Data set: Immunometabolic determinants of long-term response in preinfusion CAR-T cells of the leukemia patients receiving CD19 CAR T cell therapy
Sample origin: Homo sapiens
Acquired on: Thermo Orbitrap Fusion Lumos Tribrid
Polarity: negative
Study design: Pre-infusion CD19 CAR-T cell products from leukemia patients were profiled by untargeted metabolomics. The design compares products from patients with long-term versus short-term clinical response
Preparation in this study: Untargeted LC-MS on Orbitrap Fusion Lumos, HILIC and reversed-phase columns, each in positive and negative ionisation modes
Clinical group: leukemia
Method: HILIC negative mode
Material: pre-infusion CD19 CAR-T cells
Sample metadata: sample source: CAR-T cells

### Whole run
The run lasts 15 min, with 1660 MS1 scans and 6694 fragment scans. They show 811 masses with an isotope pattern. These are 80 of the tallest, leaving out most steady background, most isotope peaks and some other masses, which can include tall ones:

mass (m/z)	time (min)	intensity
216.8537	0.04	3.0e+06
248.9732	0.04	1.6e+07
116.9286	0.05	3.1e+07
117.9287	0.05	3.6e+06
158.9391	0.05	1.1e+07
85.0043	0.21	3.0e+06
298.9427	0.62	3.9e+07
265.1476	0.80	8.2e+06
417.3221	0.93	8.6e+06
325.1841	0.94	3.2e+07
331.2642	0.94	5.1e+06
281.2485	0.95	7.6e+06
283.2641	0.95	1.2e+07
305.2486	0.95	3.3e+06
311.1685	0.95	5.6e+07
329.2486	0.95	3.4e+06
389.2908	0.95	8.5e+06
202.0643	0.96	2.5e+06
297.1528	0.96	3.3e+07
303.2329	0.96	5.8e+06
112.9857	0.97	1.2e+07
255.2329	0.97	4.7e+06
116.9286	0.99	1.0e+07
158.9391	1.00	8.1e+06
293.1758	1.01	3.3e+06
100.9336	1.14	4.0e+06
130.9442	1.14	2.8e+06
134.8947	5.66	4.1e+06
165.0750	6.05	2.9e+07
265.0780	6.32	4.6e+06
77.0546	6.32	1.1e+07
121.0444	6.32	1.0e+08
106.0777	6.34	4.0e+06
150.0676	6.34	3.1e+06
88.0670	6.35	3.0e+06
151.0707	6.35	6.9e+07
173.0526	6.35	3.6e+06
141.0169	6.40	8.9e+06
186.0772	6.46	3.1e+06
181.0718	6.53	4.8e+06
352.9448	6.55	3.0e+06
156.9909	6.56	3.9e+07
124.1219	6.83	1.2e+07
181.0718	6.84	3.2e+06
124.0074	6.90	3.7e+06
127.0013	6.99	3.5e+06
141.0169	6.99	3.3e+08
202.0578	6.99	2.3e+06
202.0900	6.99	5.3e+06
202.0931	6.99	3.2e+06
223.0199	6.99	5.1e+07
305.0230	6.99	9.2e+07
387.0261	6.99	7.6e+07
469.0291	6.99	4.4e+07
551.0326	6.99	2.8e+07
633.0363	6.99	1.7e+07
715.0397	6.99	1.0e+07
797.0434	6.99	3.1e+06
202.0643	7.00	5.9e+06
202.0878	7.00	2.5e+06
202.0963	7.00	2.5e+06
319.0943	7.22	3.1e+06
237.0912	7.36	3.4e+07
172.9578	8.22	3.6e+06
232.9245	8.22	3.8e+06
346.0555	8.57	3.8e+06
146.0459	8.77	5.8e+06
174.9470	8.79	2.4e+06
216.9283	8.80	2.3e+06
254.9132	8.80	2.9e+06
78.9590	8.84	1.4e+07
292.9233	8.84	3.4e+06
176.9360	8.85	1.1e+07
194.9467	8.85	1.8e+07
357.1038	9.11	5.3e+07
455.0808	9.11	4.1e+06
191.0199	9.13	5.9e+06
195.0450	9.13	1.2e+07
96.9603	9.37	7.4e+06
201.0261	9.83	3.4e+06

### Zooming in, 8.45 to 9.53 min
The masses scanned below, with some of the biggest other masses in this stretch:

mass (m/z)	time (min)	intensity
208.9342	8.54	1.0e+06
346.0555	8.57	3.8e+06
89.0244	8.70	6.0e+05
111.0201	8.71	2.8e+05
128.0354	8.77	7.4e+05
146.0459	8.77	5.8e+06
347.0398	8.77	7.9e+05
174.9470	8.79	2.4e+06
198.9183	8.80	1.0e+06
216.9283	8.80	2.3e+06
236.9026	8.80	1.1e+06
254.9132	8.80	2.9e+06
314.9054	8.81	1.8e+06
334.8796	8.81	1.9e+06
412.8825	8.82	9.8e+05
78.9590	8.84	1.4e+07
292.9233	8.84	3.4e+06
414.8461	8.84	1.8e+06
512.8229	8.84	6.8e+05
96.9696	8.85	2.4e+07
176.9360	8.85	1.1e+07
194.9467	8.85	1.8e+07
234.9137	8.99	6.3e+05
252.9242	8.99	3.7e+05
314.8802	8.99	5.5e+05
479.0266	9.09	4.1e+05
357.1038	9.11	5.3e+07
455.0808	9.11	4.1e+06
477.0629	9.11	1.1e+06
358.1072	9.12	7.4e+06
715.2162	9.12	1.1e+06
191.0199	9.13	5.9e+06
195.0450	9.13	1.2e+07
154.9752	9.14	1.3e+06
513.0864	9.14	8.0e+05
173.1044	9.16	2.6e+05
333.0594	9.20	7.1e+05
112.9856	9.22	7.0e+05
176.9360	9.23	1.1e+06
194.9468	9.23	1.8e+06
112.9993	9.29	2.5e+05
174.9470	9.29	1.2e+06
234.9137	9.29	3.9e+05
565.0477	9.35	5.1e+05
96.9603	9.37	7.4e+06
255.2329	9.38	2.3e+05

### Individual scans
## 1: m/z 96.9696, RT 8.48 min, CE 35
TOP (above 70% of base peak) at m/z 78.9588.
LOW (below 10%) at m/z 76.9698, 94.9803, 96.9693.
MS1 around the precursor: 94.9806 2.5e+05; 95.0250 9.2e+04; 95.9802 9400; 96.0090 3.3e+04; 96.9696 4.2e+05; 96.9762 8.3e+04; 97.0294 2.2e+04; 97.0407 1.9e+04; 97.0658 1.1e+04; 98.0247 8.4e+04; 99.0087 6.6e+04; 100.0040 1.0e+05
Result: Tentative composition H2O4P-. May be an in-source fragment.
Annotated peaks: m/z 96.9693 H2O4P- (precursor) | m/z 78.9588 O3P- loss of H2O

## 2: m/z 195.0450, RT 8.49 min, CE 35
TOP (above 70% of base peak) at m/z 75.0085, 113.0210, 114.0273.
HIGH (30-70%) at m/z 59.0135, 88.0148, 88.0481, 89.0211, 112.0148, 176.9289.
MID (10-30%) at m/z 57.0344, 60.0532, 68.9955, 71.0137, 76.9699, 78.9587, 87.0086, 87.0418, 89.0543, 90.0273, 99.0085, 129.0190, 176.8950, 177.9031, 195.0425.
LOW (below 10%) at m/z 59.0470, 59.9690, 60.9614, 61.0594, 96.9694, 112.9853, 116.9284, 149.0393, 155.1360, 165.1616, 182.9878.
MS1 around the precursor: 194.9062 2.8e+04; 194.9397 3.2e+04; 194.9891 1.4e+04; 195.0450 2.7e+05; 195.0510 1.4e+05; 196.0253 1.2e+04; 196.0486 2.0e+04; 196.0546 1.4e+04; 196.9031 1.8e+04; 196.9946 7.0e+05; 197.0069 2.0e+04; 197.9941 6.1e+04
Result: Tentative composition C5H11N2O4S-. The call may need more than this one scan. Much of the strong signal is not assigned to this ion.

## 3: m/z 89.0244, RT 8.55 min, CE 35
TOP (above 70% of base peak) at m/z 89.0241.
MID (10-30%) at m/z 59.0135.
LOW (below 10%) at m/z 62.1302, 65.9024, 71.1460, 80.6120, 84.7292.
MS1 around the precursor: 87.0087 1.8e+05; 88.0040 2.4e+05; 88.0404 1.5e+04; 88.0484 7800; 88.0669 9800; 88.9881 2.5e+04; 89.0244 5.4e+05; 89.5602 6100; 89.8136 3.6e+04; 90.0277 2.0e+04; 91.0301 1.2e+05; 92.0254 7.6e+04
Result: Ion C3H5O3-, likely [M-H]- of C3H6O3; structure open. This scan alone may not settle the call.
Annotated peaks: m/z 89.0241 C3H5O3- (precursor) | m/z 59.0135 C2H3O2- loss of CH2O
Ranked candidates for C3H6O3 [M-H]-: Dihydroxyacetone, O=C(CO)CO 32% | 3-hydroxypropionic acid, O=C(O)CCO 8% | cyclopropane-1,1,2-triol, OC1CC1(O)O 8% | Methoxyacetic acid, COCC(=O)O 7% | not listed 45%

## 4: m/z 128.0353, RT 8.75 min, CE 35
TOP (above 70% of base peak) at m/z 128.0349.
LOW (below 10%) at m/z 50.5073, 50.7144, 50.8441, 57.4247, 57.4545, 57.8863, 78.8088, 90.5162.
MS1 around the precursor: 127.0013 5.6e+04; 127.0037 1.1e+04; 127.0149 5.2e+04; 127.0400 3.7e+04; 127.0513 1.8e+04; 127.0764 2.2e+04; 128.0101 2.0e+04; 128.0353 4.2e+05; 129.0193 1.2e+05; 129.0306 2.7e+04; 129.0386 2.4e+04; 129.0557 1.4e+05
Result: The ion is C5H6NO3-. This ion alone may not settle the call.

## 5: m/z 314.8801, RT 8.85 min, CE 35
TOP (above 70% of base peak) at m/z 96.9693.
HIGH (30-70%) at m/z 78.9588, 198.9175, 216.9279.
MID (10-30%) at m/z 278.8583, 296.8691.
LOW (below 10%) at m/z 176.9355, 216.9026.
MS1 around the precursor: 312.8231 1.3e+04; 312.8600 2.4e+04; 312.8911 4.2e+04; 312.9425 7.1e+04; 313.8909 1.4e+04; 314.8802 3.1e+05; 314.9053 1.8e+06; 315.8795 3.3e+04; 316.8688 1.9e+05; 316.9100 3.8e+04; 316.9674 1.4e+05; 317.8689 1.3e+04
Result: Reads as inorganic or metal-containing ion. The spectrum may be mixed.

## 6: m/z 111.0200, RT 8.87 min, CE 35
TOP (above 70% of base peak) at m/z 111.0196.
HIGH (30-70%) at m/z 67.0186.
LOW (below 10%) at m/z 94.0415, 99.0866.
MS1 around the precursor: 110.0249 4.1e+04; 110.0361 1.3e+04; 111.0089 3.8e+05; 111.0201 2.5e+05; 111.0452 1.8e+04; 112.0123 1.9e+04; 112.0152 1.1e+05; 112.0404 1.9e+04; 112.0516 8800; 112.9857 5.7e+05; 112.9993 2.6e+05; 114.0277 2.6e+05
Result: The ion is C4H3N2O2-. The spectrum may be mixed.

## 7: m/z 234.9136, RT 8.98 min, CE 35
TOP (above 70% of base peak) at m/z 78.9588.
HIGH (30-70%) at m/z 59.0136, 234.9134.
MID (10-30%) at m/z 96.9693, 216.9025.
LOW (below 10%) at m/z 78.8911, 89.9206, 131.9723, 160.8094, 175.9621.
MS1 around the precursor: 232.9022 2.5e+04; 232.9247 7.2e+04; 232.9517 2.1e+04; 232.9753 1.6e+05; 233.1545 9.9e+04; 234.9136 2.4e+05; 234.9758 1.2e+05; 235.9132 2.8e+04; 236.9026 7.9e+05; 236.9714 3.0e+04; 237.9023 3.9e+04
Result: Reads as inorganic or metal-containing ion.

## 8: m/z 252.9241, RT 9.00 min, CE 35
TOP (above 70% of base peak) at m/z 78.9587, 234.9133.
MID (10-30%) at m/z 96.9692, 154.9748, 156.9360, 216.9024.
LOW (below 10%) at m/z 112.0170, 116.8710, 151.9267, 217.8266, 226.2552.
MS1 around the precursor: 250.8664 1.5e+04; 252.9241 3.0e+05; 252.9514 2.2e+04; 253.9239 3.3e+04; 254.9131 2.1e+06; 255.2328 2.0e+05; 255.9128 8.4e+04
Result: Reads as inorganic or metal-containing ion.

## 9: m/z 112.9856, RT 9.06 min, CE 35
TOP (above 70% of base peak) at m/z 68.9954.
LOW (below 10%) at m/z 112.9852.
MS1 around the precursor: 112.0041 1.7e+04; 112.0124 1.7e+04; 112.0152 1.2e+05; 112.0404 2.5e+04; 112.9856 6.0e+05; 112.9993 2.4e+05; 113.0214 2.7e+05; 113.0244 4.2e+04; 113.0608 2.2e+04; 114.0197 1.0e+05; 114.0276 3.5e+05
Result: [M-H]- of C2HF3O2; best candidate, uncertain: Trifluoroacetic acid, O=C(O)C(F)(F)F. Class: Carboxylic acids and derivatives. This scan alone may not settle the call. The spectrum may be mixed.
Annotated peaks: m/z 112.9852 C2F3O2- (precursor) | m/z 68.9954 CF3- loss of CO2
Ranked candidates for C2HF3O2 [M-H]-: Trifluoroacetic acid, O=C(O)C(F)(F)F 55% | 2,2-difluoro-2-hydroxyacetyl fluoride, O=C(F)C(O)(F)F 5% | 3,3,4-trifluorodioxetane, FC1OOC1(F)F 3% | not listed 37%

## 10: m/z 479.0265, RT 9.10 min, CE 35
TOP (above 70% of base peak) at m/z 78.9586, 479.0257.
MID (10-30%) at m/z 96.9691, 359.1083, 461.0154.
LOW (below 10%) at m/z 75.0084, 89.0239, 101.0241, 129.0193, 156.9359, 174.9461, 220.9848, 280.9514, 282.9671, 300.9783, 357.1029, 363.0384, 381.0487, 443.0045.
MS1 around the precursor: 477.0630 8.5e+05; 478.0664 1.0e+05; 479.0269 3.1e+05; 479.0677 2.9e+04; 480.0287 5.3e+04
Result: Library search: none. Ranked ion formulas (unconfirmed): C15H17N2O12P2-, score 0.89; C13H20O15PS-, score 0.09. The first would be C15H18N2O12P2 as [M-H]-. If C15H17N2O12P2-: fragments: 461.0154 C15H15N2O11P2-, 443.0045 C15H13N2O10P2-, 174.9461 C3HN2O3P2-, 96.9691 H2O4P-, 78.9586 O3P-. Losses from the precursor: H2O to 461.0154.

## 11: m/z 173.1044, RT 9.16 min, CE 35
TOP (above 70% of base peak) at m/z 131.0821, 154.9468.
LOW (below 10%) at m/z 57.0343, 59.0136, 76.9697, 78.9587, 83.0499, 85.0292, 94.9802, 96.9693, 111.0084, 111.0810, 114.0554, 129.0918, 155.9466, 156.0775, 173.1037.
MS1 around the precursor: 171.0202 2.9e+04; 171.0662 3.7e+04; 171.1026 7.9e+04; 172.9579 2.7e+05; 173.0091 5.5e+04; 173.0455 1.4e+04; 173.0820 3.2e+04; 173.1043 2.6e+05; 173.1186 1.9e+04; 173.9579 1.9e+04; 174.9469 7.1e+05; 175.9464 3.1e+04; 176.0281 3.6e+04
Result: The ion is C6H13N4O2-. This scan alone may not settle the call. Much of the strong signal is not assigned to this ion. The spectrum may be mixed.

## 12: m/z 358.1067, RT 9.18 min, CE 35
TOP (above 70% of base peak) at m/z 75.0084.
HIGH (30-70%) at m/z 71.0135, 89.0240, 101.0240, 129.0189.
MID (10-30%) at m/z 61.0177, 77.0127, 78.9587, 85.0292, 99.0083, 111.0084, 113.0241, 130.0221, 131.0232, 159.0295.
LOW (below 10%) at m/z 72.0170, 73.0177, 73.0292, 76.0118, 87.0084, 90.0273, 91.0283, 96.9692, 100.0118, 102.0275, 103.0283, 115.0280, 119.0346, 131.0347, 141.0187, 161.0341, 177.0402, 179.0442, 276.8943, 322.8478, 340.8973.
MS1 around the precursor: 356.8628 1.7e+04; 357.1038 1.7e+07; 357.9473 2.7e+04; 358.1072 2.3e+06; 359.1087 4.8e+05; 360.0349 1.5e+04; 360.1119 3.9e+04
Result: [M-H]- of C12H22O12; probably Lactobionic acid, O=C(O)C(O)C(O)C(OC1OC(CO)C(O)C(O)C1O)C(O)CO or a near isomer. What was isolated is the M+1 isotope of that ion.

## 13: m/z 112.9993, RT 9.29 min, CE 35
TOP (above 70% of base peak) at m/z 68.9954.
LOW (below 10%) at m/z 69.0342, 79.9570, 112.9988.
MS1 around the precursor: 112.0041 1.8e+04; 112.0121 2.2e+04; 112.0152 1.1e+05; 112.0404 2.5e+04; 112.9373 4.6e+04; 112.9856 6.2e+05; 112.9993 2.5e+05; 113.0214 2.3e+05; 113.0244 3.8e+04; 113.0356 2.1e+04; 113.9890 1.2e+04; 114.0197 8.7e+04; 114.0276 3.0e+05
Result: Ion C3HN2O3-, likely [M-H]- of C3H2N2O3; structure open. Much of the strong signal is not assigned to this ion. The spectrum may be mixed.

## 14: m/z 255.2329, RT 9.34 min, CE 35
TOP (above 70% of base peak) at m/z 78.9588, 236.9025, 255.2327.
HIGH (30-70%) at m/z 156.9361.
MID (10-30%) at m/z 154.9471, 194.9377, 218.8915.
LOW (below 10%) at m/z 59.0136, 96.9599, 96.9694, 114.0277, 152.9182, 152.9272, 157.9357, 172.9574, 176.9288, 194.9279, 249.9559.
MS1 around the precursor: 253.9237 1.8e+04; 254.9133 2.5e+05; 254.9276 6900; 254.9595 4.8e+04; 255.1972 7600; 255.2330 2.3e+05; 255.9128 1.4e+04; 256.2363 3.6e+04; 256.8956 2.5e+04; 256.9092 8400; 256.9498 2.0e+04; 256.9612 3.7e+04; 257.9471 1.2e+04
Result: Tentative composition C16H31O2-. Much of the strong signal is not assigned to this ion. The spectrum may be mixed.

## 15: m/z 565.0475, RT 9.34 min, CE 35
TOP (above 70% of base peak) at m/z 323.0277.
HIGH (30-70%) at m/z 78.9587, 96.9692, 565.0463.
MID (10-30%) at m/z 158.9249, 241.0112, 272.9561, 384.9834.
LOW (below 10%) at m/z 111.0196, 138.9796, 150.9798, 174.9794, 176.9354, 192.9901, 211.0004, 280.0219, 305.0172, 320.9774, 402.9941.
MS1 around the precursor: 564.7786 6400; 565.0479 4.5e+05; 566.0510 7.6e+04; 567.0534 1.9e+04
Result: Ion C15H23N2O17P2-, likely [M-H]- of C15H24N2O17P2; structure open. Class: Pyrimidine nucleotides.
Annotated peaks: m/z 565.0463 C15H23N2O17P2- (precursor) | m/z 384.9834 C9H11N2O11P2- loss of C6H12O6 | m/z 323.0277 C9H12N2O9P- | m/z 320.9774 C6H11O11P2- | m/z 280.0219 C8H11NO8P- | m/z 272.9561 C5H7O9P2- | m/z 241.0112 C6H10O8P- | m/z 211.0004 C5H8O7P- | m/z 150.9798 C3H4O5P- | m/z 111.0196 C4H3N2O2- | m/z 96.9692 H2O4P- | m/z 78.9587 O3P-

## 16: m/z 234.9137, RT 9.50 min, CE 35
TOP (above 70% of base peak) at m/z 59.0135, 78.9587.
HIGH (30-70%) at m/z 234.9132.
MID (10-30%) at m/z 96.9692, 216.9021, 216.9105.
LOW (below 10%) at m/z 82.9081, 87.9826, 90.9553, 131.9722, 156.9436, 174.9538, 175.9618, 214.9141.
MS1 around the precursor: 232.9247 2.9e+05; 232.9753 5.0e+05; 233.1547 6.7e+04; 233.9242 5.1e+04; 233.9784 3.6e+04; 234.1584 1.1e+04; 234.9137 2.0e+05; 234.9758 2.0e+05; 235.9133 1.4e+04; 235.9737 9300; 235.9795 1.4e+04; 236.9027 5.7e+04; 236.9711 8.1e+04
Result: Reads as inorganic or metal-containing ion. The spectrum may be mixed.

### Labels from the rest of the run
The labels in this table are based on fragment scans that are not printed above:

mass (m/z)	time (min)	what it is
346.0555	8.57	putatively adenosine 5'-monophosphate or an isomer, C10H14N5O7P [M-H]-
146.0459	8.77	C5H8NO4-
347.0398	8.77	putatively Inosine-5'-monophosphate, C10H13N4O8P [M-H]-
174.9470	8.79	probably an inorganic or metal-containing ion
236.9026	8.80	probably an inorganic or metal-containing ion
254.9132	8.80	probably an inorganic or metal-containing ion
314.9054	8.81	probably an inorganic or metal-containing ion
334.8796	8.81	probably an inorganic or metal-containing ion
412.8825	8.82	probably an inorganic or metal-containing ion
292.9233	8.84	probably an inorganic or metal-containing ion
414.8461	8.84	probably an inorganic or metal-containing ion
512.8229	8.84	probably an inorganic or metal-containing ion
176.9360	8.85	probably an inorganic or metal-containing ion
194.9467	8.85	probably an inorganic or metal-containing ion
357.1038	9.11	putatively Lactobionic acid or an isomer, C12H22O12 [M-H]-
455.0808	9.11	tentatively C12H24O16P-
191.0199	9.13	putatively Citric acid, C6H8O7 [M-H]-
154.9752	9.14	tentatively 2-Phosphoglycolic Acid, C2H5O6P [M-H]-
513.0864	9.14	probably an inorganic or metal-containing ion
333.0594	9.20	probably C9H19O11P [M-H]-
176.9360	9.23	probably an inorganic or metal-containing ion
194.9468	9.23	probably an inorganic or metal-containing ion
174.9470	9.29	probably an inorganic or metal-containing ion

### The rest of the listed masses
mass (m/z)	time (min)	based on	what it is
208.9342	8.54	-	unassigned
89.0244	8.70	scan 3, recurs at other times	probably C3H6O3 [M-H]- (perhaps background, or a peak's tail)
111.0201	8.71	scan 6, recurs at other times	probably C4H3N2O2- (the spectrum may be mixed) (perhaps background, or a peak's tail)
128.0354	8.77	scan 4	probably C5H6NO3-
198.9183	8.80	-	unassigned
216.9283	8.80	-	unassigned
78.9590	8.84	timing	probably an in-source fragment of the molecule that gives 96.9696 (tentatively H2O4P-)
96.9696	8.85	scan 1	tentatively H2O4P-
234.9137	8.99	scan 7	probably an inorganic or metal-containing ion
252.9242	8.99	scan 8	probably an inorganic or metal-containing ion
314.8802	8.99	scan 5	probably an inorganic or metal-containing ion
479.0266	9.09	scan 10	unassigned
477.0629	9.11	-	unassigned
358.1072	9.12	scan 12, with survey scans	probably an isotope peak of 357.1038
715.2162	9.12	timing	probably [2M-H]- of the molecule that gives 357.1038 (putatively Lactobionic acid or an isomer)
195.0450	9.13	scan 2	tentatively C5H11N2O4S- (the spectrum may be mixed)
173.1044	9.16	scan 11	probably C6H13N4O2- (the spectrum may be mixed)
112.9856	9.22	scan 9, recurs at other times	tentatively Trifluoroacetic acid, C2HF3O2 [M-H]- (the spectrum may be mixed), usually a lab contaminant (perhaps background, or a peak's tail)
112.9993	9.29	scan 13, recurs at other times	probably C3H2N2O3 [M-H]- (the spectrum may be mixed) (perhaps background, or a peak's tail)
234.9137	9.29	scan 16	probably an inorganic or metal-containing ion
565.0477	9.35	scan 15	probably C15H24N2O17P2 [M-H]-
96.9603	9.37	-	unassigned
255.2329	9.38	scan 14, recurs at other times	tentatively C16H31O2- (the spectrum may be mixed) (perhaps background, or a peak's tail)

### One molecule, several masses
- At 9.11 min, 2 masses probably come from one molecule, putatively Lactobionic acid or an isomer (C12H22O12): 357.1038 [M-H]- and 715.2162 [2M-H]-.